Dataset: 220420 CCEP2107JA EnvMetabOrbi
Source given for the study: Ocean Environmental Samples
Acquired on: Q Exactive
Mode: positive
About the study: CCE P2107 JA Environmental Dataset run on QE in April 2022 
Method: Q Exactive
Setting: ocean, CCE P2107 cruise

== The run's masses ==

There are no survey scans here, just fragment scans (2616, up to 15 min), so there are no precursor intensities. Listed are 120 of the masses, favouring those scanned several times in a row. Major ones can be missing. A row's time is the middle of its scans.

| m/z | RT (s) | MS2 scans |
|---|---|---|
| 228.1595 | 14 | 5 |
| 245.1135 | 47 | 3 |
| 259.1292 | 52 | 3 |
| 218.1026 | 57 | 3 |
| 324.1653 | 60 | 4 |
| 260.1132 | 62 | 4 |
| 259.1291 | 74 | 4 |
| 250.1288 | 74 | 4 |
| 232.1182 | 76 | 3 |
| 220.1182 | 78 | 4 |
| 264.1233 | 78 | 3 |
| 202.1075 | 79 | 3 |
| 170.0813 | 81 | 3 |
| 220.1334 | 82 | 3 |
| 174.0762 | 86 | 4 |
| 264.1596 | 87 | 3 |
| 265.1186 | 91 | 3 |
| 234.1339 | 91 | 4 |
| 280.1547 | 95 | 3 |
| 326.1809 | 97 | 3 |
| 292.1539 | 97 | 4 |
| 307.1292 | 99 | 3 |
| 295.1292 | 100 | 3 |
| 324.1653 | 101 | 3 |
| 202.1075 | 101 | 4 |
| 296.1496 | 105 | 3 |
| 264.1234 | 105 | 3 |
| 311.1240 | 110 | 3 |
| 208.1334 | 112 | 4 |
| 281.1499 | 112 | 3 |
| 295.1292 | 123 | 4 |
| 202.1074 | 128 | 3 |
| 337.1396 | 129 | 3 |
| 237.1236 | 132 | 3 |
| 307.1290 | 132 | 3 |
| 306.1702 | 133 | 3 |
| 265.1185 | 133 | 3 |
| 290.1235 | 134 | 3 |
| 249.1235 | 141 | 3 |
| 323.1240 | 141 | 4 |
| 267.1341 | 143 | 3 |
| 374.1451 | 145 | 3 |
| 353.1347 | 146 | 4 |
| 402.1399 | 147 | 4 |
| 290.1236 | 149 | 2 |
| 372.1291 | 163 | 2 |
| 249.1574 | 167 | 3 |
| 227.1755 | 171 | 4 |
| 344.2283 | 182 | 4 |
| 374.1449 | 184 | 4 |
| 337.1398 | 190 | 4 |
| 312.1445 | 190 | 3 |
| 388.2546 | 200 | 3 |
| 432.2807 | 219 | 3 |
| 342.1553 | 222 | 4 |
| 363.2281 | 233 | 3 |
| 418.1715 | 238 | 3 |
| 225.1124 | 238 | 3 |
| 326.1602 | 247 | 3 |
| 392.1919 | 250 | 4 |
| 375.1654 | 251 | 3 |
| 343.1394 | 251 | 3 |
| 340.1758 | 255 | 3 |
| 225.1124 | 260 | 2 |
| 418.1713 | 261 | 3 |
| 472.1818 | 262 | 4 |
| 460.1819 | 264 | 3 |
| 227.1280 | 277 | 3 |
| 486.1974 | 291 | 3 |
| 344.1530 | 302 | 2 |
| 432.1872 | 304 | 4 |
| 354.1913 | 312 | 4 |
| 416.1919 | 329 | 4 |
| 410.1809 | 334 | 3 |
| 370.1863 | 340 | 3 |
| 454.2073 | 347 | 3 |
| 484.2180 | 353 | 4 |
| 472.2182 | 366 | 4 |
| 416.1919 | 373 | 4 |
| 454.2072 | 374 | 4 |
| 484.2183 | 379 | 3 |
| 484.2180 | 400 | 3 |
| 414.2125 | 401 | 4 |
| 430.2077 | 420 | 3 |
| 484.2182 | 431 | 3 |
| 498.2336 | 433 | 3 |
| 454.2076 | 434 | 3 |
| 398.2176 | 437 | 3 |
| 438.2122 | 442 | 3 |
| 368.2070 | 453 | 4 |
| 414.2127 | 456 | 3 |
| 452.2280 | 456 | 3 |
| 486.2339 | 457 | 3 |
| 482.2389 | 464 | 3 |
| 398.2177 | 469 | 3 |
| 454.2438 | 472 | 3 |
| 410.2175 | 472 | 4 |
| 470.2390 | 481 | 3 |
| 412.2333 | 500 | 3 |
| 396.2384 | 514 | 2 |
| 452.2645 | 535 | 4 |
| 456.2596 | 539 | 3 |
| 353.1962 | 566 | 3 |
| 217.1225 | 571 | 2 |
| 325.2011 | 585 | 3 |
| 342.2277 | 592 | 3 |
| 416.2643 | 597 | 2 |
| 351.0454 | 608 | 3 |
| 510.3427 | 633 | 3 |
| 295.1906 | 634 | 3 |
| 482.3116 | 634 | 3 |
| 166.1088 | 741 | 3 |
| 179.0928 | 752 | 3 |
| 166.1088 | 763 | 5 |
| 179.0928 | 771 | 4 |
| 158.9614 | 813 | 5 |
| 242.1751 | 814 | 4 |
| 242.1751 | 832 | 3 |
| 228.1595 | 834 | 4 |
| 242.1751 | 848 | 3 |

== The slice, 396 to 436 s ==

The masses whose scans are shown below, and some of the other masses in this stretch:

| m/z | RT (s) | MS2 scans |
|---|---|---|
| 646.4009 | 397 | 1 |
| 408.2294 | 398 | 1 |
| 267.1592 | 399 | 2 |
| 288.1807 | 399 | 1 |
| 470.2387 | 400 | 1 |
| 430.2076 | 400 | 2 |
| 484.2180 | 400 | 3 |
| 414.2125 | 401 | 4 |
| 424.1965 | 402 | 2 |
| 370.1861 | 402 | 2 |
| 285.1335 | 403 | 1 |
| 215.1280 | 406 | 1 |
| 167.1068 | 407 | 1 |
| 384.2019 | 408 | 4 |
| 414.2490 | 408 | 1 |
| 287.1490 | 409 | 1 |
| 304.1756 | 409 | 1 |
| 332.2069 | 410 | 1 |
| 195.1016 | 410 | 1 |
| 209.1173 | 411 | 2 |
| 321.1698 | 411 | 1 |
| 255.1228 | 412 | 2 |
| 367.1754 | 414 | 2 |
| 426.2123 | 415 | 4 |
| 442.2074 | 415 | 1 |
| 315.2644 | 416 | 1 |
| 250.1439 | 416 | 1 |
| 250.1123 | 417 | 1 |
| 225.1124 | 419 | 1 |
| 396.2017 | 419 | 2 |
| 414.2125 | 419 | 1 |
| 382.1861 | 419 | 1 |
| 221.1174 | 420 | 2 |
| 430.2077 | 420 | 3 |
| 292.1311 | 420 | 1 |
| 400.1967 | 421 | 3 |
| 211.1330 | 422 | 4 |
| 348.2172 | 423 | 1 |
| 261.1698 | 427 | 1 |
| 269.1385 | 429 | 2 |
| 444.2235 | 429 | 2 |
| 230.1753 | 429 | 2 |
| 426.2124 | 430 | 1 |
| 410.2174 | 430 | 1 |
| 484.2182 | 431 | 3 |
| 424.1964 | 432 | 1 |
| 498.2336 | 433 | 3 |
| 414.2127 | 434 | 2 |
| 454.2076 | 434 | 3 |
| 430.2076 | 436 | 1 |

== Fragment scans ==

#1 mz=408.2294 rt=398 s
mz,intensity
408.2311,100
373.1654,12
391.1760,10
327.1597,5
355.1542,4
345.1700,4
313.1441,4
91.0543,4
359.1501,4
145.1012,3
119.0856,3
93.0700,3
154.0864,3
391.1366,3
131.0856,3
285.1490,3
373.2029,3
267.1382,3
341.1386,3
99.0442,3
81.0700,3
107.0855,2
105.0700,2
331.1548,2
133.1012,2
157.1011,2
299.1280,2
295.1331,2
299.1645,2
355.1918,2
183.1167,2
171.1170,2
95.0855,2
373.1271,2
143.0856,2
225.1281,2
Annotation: Low-mass fragments fit 171.1170 C13H15+, 157.1011 C12H13+, 154.0864 C8H12NO2+, 145.1012 C11H13+, 143.0856 C11H11+, 131.0856 C10H11+, 119.0856 C9H11+, 107.0855 C8H11+, 105.0700 C8H9+, 99.0442 C5H7O2+, 95.0855 C7H11+, 93.0700 C7H9+, 91.0543 C7H7+, 81.0700 C6H9+. Possible markers: 91.0543 (benzyl or tropylium).

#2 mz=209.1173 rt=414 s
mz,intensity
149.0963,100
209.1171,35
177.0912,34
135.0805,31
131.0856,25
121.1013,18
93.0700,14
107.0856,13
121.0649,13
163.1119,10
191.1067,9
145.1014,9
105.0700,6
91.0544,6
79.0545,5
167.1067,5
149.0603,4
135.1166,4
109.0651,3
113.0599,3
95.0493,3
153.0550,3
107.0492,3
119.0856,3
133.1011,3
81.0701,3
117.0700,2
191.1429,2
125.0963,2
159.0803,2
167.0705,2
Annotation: Composition C12H17O3+; not identified further.
Annotated peaks: 79.0545 C6H7+ | 91.0544 C7H7+ | 93.0700 C7H9+ | 105.0700 C8H9+ | 107.0856 C8H11+ | 121.0649 C8H9O+ | 121.1013 C9H13+ | 131.0856 C10H11+ | 135.0805 C9H11O+ | 145.1014 C11H13+ | 149.0963 C10H13O+ | 163.1119 C11H15O+ | 167.1067 C10H15O2+ | 177.0912 C11H13O2+ | 191.1067 C12H15O2+ | 209.1171 C12H17O3+ precursor

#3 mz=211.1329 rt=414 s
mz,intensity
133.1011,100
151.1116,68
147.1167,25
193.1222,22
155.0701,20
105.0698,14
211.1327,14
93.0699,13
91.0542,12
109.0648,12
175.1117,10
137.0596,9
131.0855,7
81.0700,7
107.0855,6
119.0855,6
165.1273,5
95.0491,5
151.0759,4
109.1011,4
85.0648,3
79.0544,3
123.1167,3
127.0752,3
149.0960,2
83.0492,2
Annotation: Neutral formula C12H18O3 ([M+H]+); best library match Jasmonic acid, SMILES CCC=CCC1C(=O)CCC1CC(=O)O.
Annotated peaks: 79.0544 C6H7+ | 81.0700 C6H9+ | 83.0492 C5H7O+ | 85.0648 C5H9O+ | 91.0542 C7H7+ | 93.0699 C7H9+ | 95.0491 C6H7O+ | 105.0698 C8H9+ | 107.0855 C8H11+ | 109.0648 C7H9O+ | 109.1011 C8H13+ | 119.0855 C9H11+ | 123.1167 C9H15+ | 127.0752 C7H11O2+ | 131.0855 C10H11+ | 137.0596 C8H9O2+ | 147.1167 C11H15+ | 149.0960 C10H13O+ | 151.0759 C9H11O2+ | 151.1116 C10H15O+ (piece *C1CCC(=O)C1CC=CCC) | 155.0701 C8H11O3+ (piece *CC1C(=O)CCC1CC(=O)O) | 165.1273 C11H17O+ | 175.1117 C12H15O+ | 193.1222 C12H17O2+ | 211.1327 C12H19O3+ precursor

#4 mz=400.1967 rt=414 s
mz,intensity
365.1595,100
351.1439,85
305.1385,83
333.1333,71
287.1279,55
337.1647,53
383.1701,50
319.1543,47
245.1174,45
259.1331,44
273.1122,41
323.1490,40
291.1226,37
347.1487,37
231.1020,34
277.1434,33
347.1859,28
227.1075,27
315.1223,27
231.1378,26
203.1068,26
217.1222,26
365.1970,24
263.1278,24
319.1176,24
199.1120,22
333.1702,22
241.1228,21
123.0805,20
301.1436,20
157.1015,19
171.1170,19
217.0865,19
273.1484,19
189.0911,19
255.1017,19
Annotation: Likely formula C19H26O8 ([M+NH4]+, ion C19H30NO8+).
Annotated peaks: 123.0805 C8H11O+ | 157.1015 C12H13+ | 171.1170 C13H15+ | 189.0911 C12H13O2+ | 199.1120 C14H15O+ | 203.1068 C13H15O2+ | 217.0865 C13H13O3+ | 217.1222 C14H17O2+ | 231.1378 C15H19O2+ | 241.1228 C16H17O2+ | 255.1017 C16H15O3+ | 259.1331 C16H19O3+ | 263.1278 C15H19O4+ | 273.1122 C16H17O4+ | 273.1484 C17H21O3+ | 277.1434 C16H21O4+ | 287.1279 C17H19O4+ | 291.1226 C16H19O5+ | 301.1436 C18H21O4+ | 305.1385 C17H21O5+ | 315.1223 C18H19O5+ | 319.1176 C17H19O6+ | 319.1543 C18H23O5+ | 323.1490 C17H23O6+ | 333.1333 C18H21O6+ | 337.1647 C18H25O6+ | 347.1487 C19H23O6+ | 351.1439 C18H23O7+ | 365.1595 C19H25O7+ | 383.1701 C19H27O8+

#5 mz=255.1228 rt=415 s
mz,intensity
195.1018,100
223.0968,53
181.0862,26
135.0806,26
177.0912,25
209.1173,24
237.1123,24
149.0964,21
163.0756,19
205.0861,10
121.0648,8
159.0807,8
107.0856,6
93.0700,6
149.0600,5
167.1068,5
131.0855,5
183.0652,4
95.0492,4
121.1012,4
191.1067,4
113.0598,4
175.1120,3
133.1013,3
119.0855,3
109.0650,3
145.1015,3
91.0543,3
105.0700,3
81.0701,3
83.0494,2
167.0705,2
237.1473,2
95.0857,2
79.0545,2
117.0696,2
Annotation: Likely formula C13H18O5 ([M+H]+, ion C13H19O5+).
Annotated peaks: 93.0700 C7H9+ | 107.0856 C8H11+ | 121.0648 C8H9O+ | 131.0855 C10H11+ | 135.0806 C9H11O+ | 149.0600 C9H9O2+ | 149.0964 C10H13O+ | 159.0807 C11H11O+ | 163.0756 C10H11O2+ | 167.1068 C10H15O2+ | 177.0912 C11H13O2+ | 181.0862 C10H13O3+ | 195.1018 C11H15O3+ | 205.0861 C12H13O3+ | 209.1173 C12H17O3+ | 223.0968 C12H15O4+ | 237.1123 C13H17O4+

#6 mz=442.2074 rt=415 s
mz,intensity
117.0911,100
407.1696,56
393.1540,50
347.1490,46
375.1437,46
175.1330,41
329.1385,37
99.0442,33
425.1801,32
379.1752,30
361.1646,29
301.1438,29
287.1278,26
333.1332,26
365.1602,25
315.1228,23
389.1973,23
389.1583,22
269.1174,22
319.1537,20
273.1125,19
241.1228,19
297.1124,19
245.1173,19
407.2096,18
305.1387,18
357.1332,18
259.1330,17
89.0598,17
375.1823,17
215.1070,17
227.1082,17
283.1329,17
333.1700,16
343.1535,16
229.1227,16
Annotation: Likely formula C21H28O9 ([M+NH4]+, ion C21H32NO9+).
Annotated peaks: 89.0598 C4H9O2+ | 99.0442 C5H7O2+ | 117.0911 C6H13O2+ | 175.1330 C9H19O3+ | 215.1070 C14H15O2+ | 229.1227 C15H17O2+ | 241.1228 C16H17O2+ | 245.1173 C15H17O3+ | 259.1330 C16H19O3+ | 283.1329 C18H19O3+ | 297.1124 C18H17O4+ | 301.1438 C18H21O4+ | 305.1387 C17H21O5+ | 315.1228 C18H19O5+ | 319.1537 C18H23O5+ | 329.1385 C19H21O5+ | 333.1332 C18H21O6+ | 333.1700 C19H25O5+ | 343.1535 C20H23O5+ | 347.1490 C19H23O6+ | 357.1332 C20H21O6+ | 361.1646 C20H25O6+ | 365.1602 C19H25O7+ | 375.1437 C20H23O7+ | 379.1752 C20H27O7+ | 393.1540 C20H25O8+ | 407.1696 C21H27O8+ | 425.1801 C21H29O9+

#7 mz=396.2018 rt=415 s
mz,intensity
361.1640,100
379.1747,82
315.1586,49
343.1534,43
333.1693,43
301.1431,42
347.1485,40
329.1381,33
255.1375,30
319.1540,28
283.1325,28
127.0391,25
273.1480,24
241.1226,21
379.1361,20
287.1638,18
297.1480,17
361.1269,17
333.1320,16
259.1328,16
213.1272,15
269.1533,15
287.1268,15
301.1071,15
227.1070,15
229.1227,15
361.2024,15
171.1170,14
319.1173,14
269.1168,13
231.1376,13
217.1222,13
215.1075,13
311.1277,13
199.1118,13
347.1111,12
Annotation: Likely formula C20H26O7 ([M+NH4]+, ion C20H30NO7+).
Annotated peaks: 127.0391 C6H7O3+ | 171.1170 C13H15+ | 199.1118 C14H15O+ | 213.1272 C15H17O+ | 215.1075 C14H15O2+ | 217.1222 C14H17O2+ | 229.1227 C15H17O2+ | 231.1376 C15H19O2+ | 255.1375 C17H19O2+ | 259.1328 C16H19O3+ | 269.1168 C17H17O3+ | 269.1533 C18H21O2+ | 273.1480 C17H21O3+ | 283.1325 C18H19O3+ | 287.1638 C18H23O3+ | 297.1480 C19H21O3+ | 301.1071 C17H17O5+ | 301.1431 C18H21O4+ | 311.1277 C19H19O4+ | 315.1586 C19H23O4+ | 319.1173 C17H19O6+ | 319.1540 C18H23O5+ | 329.1381 C19H21O5+ | 333.1693 C19H25O5+ | 343.1534 C20H23O5+ | 347.1485 C19H23O6+ | 361.1640 C20H25O6+ | 379.1747 C20H27O7+

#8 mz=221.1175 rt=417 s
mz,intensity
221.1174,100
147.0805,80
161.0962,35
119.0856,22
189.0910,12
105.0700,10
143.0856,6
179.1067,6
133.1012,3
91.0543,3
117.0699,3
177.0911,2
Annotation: Composition C13H17O3+; not identified further.
Annotated peaks: 91.0543 C7H7+ | 105.0700 C8H9+ | 119.0856 C9H11+ | 143.0856 C11H11+ | 147.0805 C10H11O+ | 161.0962 C11H13O+ | 179.1067 C11H15O2+ | 189.0910 C12H13O2+ | 221.1174 C13H17O3+ precursor

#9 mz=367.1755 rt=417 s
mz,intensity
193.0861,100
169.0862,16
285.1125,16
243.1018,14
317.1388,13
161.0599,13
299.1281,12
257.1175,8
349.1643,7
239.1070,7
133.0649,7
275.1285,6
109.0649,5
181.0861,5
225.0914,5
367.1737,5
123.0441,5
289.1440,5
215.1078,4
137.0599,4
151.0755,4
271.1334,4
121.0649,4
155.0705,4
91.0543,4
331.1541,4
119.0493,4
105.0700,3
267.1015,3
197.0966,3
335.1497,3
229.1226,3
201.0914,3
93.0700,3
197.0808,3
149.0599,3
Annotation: Composition C19H27O7+; not identified further.
Annotated peaks: 109.0649 C7H9O+ | 123.0441 C7H7O2+ | 133.0649 C9H9O+ | 137.0599 C8H9O2+ | 151.0755 C9H11O2+ | 161.0599 C10H9O2+ | 169.0862 C9H13O3+ | 181.0861 C10H13O3+ | 193.0861 C11H13O3+ | 215.1078 C14H15O2+ | 239.1070 C16H15O2+ | 257.1175 C16H17O3+ | 275.1285 C16H19O4+ | 285.1125 C17H17O4+ | 289.1440 C17H21O4+ | 299.1281 C18H19O4+ | 317.1388 C18H21O5+ | 349.1643 C19H25O6+ | 367.1737 C19H27O7+ precursor

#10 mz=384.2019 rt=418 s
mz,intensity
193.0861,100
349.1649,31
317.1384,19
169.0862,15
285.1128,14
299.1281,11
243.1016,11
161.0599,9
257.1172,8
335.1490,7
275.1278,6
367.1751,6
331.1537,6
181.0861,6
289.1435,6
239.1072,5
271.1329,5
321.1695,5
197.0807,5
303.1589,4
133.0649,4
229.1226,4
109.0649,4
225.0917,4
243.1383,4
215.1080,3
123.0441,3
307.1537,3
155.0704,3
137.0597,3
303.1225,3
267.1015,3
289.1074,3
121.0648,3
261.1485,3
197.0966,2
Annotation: Likely formula C19H26O7 ([M+NH4]+, ion C19H30NO7+).
Annotated peaks: 133.0649 C9H9O+ | 161.0599 C10H9O2+ | 169.0862 C9H13O3+ | 181.0861 C10H13O3+ | 193.0861 C11H13O3+ | 197.0807 C10H13O4+ | 239.1072 C16H15O2+ | 257.1172 C16H17O3+ | 271.1329 C17H19O3+ | 275.1278 C16H19O4+ | 285.1128 C17H17O4+ | 289.1435 C17H21O4+ | 299.1281 C18H19O4+ | 303.1589 C18H23O4+ | 317.1384 C18H21O5+ | 321.1695 C18H25O5+ | 331.1537 C19H23O5+ | 335.1490 C18H23O6+ | 349.1649 C19H25O6+ | 367.1751 C19H27O7+

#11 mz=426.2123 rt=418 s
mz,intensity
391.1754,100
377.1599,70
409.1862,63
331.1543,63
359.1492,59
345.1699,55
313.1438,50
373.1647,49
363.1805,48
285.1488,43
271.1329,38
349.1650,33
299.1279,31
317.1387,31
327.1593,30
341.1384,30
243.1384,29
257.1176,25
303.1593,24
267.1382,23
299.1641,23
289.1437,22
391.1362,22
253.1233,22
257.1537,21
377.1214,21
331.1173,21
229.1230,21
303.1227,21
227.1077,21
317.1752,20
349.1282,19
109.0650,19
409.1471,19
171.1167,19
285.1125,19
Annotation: Likely formula C21H28O8 ([M+NH4]+, ion C21H32NO8+).
Annotated peaks: 109.0650 C7H9O+ | 171.1167 C13H15+ | 227.1077 C15H15O2+ | 229.1230 C15H17O2+ | 243.1384 C16H19O2+ | 257.1537 C17H21O2+ | 267.1382 C18H19O2+ | 285.1488 C18H21O3+ | 289.1437 C17H21O4+ | 299.1279 C18H19O4+ | 299.1641 C19H23O3+ | 303.1593 C18H23O4+ | 313.1438 C19H21O4+ | 317.1387 C18H21O5+ | 317.1752 C19H25O4+ | 327.1593 C20H23O4+ | 331.1173 C18H19O6+ | 331.1543 C19H23O5+ | 341.1384 C20H21O5+ | 345.1699 C20H25O5+ | 349.1282 C18H21O7+ | 349.1650 C19H25O6+ | 359.1492 C20H23O6+ | 363.1805 C20H27O6+ | 373.1647 C21H25O6+ | 377.1599 C20H25O7+ | 391.1754 C21H27O7+ | 409.1862 C21H29O8+

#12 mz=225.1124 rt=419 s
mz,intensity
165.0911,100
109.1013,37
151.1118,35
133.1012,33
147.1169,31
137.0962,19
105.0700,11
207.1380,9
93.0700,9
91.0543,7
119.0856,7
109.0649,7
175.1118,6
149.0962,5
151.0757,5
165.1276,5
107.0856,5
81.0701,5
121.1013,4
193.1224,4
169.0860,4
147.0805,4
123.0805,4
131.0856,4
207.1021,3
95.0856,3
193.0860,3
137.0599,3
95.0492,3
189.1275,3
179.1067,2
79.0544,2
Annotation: Composition C12H17O4+; not identified further.
Annotated peaks: 81.0701 C6H9+ | 91.0543 C7H7+ | 93.0700 C7H9+ | 105.0700 C8H9+ | 107.0856 C8H11+ | 109.0649 C7H9O+ | 109.1013 C8H13+ | 119.0856 C9H11+ | 121.1013 C9H13+ | 137.0962 C9H13O+ | 147.1169 C11H15+ | 149.0962 C10H13O+ | 151.0757 C9H11O2+ | 151.1118 C10H15O+ | 165.0911 C10H13O2+

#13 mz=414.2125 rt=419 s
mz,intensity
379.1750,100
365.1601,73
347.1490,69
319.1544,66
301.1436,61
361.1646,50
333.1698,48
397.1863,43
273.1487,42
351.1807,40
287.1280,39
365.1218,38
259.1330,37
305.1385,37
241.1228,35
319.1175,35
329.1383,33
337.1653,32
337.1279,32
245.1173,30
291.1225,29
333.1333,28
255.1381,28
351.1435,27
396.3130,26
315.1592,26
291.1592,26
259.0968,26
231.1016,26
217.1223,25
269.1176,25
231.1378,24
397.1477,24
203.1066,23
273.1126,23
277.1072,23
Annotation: Likely formula C20H28O8 ([M+NH4]+, ion C20H32NO8+).
Annotated peaks: 203.1066 C13H15O2+ | 217.1223 C14H17O2+ | 231.1378 C15H19O2+ | 255.1381 C17H19O2+ | 269.1176 C17H17O3+ | 273.1487 C17H21O3+ | 287.1280 C17H19O4+ | 291.1592 C17H23O4+ | 301.1436 C18H21O4+ | 305.1385 C17H21O5+ | 315.1592 C19H23O4+ | 319.1175 C17H19O6+ | 319.1544 C18H23O5+ | 329.1383 C19H21O5+ | 333.1333 C18H21O6+ | 333.1698 C19H25O5+ | 337.1279 C17H21O7+ | 337.1653 C18H25O6+ | 347.1490 C19H23O6+ | 351.1435 C18H23O7+ | 351.1807 C19H27O6+ | 361.1646 C20H25O6+ | 365.1601 C19H25O7+ | 379.1750 C20H27O7+ | 397.1863 C20H29O8+

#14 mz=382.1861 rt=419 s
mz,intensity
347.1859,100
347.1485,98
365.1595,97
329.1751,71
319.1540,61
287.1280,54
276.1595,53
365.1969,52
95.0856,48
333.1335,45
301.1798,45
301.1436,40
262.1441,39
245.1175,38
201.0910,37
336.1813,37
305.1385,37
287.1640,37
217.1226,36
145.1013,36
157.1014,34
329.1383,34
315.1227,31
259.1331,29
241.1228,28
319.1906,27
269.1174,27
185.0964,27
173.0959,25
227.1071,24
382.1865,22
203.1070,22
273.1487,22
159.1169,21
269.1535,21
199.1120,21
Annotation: Composition C19H28NO7+; not identified further.
Annotated peaks: 95.0856 C7H11+ | 145.1013 C11H13+ | 157.1014 C12H13+ | 159.1169 C12H15+ | 173.0959 C12H13O+ | 185.0964 C13H13O+ | 199.1120 C14H15O+ | 201.0910 C13H13O2+ | 203.1070 C13H15O2+ | 217.1226 C14H17O2+ | 241.1228 C16H17O2+ | 245.1175 C15H17O3+ | 259.1331 C16H19O3+ | 262.1441 C15H20NO3+ | 269.1174 C17H17O3+ | 269.1535 C18H21O2+ | 273.1487 C17H21O3+ | 276.1595 C16H22NO3+ | 287.1280 C17H19O4+ | 287.1640 C18H23O3+ | 301.1436 C18H21O4+ | 305.1385 C17H21O5+ | 315.1227 C18H19O5+ | 319.1540 C18H23O5+ | 329.1383 C19H21O5+ | 333.1335 C18H21O6+ | 336.1813 C18H26NO5+ | 347.1485 C19H23O6+ | 365.1595 C19H25O7+ | 382.1865 C19H28NO7+ precursor

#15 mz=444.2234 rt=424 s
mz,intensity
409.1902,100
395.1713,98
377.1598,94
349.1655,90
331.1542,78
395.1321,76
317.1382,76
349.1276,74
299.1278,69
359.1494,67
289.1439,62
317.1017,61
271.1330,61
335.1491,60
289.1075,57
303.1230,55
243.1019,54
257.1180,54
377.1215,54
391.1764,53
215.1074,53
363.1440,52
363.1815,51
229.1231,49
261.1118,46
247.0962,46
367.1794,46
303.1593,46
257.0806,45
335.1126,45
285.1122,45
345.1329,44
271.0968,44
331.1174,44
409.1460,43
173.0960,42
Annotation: Likely formula C21H30O9 ([M+NH4]+, ion C21H34NO9+).
Annotated peaks: 173.0960 C12H13O+ | 215.1074 C14H15O2+ | 229.1231 C15H17O2+ | 243.1019 C15H15O3+ | 299.1278 C18H19O4+ | 303.1593 C18H23O4+ | 317.1382 C18H21O5+ | 331.1174 C18H19O6+ | 331.1542 C19H23O5+ | 335.1491 C18H23O6+ | 345.1329 C19H21O6+ | 349.1276 C18H21O7+ | 349.1655 C19H25O6+ | 359.1494 C20H23O6+ | 363.1440 C19H23O7+ | 363.1815 C20H27O6+ | 377.1598 C20H25O7+ | 391.1764 C21H27O7+ | 395.1713 C20H27O8+

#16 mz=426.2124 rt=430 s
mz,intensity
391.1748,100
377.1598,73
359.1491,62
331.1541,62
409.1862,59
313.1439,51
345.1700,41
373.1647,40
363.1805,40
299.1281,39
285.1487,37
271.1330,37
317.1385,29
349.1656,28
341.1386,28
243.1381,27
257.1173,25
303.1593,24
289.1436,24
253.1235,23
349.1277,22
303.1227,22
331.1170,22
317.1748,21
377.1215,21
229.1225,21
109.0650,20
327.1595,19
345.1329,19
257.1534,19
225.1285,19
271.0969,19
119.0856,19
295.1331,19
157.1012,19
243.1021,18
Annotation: Likely formula C21H28O8 ([M+NH4]+, ion C21H32NO8+).
Annotated peaks: 109.0650 C7H9O+ | 119.0856 C9H11+ | 157.1012 C12H13+ | 225.1285 C16H17O+ | 229.1225 C15H17O2+ | 243.1381 C16H19O2+ | 257.1534 C17H21O2+ | 285.1487 C18H21O3+ | 289.1436 C17H21O4+ | 295.1331 C19H19O3+ | 299.1281 C18H19O4+ | 303.1593 C18H23O4+ | 313.1439 C19H21O4+ | 317.1385 C18H21O5+ | 317.1748 C19H25O4+ | 327.1595 C20H23O4+ | 331.1170 C18H19O6+ | 331.1541 C19H23O5+ | 341.1386 C20H21O5+ | 345.1329 C19H21O6+ | 345.1700 C20H25O5+ | 349.1277 C18H21O7+ | 349.1656 C19H25O6+ | 359.1491 C20H23O6+ | 363.1805 C20H27O6+ | 373.1647 C21H25O6+ | 377.1598 C20H25O7+ | 391.1748 C21H27O7+ | 409.1862 C21H29O8+

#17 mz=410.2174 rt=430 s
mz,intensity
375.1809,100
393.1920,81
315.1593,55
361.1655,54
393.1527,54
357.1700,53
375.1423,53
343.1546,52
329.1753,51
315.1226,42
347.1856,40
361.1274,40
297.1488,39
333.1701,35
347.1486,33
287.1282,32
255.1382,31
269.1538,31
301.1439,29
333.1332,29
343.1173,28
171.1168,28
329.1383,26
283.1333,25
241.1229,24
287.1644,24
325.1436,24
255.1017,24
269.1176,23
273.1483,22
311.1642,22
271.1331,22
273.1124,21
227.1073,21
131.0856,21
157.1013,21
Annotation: Likely formula C21H28O7 ([M+NH4]+, ion C21H32NO7+).
Annotated peaks: 131.0856 C10H11+ | 157.1013 C12H13+ | 171.1168 C13H15+ | 269.1538 C18H21O2+ | 273.1483 C17H21O3+ | 283.1333 C18H19O3+ | 287.1644 C18H23O3+ | 297.1488 C19H21O3+ | 301.1439 C18H21O4+ | 311.1642 C20H23O3+ | 315.1226 C18H19O5+ | 315.1593 C19H23O4+ | 325.1436 C20H21O4+ | 329.1383 C19H21O5+ | 329.1753 C20H25O4+ | 333.1332 C18H21O6+ | 333.1701 C19H25O5+ | 343.1546 C20H23O5+ | 347.1486 C19H23O6+ | 347.1856 C20H27O5+ | 357.1700 C21H25O5+ | 361.1655 C20H25O6+ | 375.1809 C21H27O6+ | 393.1920 C21H29O7+

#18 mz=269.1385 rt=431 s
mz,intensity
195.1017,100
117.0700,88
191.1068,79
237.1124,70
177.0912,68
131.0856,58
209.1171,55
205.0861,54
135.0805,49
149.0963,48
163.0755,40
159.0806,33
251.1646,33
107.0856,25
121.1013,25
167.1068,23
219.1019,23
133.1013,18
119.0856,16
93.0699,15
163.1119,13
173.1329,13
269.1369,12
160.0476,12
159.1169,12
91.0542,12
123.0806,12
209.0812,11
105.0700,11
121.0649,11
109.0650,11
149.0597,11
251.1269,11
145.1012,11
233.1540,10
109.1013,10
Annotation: Composition C14H21O5+; not identified further.
Annotated peaks: 91.0542 C7H7+ | 93.0699 C7H9+ | 105.0700 C8H9+ | 107.0856 C8H11+ | 109.0650 C7H9O+ | 109.1013 C8H13+ | 117.0700 C9H9+ | 119.0856 C9H11+ | 121.0649 C8H9O+ | 121.1013 C9H13+ | 123.0806 C8H11O+ | 131.0856 C10H11+ | 135.0805 C9H11O+ | 145.1012 C11H13+ | 149.0597 C9H9O2+ | 149.0963 C10H13O+ | 159.0806 C11H11O+ | 159.1169 C12H15+ | 163.0755 C10H11O2+ | 163.1119 C11H15O+ | 167.1068 C10H15O2+ | 173.1329 C13H17+ | 177.0912 C11H13O2+ | 191.1068 C12H15O2+ | 195.1017 C11H15O3+ | 205.0861 C12H13O3+ | 209.0812 C11H13O4+ | 209.1171 C12H17O3+ | 219.1019 C13H15O3+ | 237.1124 C13H17O4+ | 269.1369 C14H21O5+ precursor

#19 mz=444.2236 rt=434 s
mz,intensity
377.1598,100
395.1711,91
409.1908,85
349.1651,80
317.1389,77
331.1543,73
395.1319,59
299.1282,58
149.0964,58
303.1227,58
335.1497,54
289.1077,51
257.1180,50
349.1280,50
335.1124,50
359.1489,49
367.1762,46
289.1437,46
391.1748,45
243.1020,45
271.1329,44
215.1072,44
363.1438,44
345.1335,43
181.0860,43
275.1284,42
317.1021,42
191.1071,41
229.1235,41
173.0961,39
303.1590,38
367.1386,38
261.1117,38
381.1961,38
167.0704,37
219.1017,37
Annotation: Likely formula C21H30O9 ([M+NH4]+, ion C21H34NO9+).
Annotated peaks: 149.0964 C10H13O+ | 167.0704 C9H11O3+ | 173.0961 C12H13O+ | 181.0860 C10H13O3+ | 191.1071 C12H15O2+ | 215.1072 C14H15O2+ | 219.1017 C13H15O3+ | 229.1235 C15H17O2+ | 243.1020 C15H15O3+ | 299.1282 C18H19O4+ | 303.1590 C18H23O4+ | 317.1389 C18H21O5+ | 331.1543 C19H23O5+ | 335.1497 C18H23O6+ | 345.1335 C19H21O6+ | 349.1280 C18H21O7+ | 349.1651 C19H25O6+ | 359.1489 C20H23O6+ | 363.1438 C19H23O7+ | 367.1386 C18H23O8+ | 367.1762 C19H27O7+ | 377.1598 C20H25O7+ | 391.1748 C21H27O7+ | 395.1711 C20H27O8+

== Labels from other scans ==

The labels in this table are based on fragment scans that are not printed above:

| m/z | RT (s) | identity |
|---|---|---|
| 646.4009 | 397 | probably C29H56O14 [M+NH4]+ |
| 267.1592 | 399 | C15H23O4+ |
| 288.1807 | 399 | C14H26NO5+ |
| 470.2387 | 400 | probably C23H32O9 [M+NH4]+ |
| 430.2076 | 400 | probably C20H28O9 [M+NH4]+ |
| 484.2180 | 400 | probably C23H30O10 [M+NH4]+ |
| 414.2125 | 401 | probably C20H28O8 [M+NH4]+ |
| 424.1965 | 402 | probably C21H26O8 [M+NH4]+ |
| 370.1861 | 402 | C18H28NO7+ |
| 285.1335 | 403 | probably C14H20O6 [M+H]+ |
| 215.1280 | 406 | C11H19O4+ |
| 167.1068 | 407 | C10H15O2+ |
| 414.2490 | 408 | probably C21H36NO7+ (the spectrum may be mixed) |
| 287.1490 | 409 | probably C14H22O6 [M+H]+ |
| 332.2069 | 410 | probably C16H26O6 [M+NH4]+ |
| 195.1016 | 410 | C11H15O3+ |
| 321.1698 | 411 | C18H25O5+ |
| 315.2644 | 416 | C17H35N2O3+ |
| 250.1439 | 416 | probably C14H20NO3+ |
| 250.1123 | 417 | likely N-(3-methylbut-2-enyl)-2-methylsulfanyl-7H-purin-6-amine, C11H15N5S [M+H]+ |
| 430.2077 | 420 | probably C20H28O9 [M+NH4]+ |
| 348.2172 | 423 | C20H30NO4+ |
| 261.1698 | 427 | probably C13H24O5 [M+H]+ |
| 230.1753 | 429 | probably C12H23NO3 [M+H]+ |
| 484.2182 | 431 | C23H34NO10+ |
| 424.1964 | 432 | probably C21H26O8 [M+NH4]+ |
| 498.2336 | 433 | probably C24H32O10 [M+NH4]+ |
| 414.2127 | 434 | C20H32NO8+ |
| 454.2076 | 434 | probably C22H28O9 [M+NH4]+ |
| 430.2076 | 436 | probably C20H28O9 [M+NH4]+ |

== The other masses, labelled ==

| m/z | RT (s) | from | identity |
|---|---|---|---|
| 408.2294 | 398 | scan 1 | unlabelled |
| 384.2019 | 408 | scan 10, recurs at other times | probably C19H26O7 [M+NH4]+ (perhaps background, or a peak's tail) |
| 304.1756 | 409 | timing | probably [M+NH4]+ of the molecule that gives 287.1490 (C14H22O6) |
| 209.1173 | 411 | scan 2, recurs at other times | C12H17O3+ (perhaps background, or a peak's tail) |
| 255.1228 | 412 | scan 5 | probably C13H18O5 [M+H]+ |
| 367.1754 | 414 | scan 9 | C19H27O7+ |
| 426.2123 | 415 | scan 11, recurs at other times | probably C21H28O8 [M+NH4]+ (perhaps background, or a peak's tail) |
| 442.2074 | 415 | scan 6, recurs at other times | probably C21H28O9 [M+NH4]+ (perhaps background, or a peak's tail) |
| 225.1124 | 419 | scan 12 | C12H17O4+ |
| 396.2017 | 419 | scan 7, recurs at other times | probably C20H26O7 [M+NH4]+ (perhaps background, or a peak's tail) |
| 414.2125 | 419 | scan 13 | probably C20H28O8 [M+NH4]+ |
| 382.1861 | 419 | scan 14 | C19H28NO7+ |
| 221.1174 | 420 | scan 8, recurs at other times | C13H17O3+ (perhaps background, or a peak's tail) |
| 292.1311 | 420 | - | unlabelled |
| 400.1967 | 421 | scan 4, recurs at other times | probably C19H26O8 [M+NH4]+ (perhaps background, or a peak's tail) |
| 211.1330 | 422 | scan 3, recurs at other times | putatively Jasmonic acid, C12H18O3 [M+H]+ (perhaps background, or a peak's tail) |
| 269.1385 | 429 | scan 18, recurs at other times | C14H21O5+ (perhaps background, or a peak's tail) |
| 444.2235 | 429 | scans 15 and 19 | probably C21H30O9 [M+NH4]+ |
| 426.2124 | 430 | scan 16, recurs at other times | probably C21H28O8 [M+NH4]+ (perhaps background, or a peak's tail) |
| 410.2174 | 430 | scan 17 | probably C21H28O7 [M+NH4]+ |

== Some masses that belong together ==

- At 409 s, 2 masses probably come from one molecule, C14H22O6: 287.1490 [M+H]+ and 304.1756 [M+NH4]+.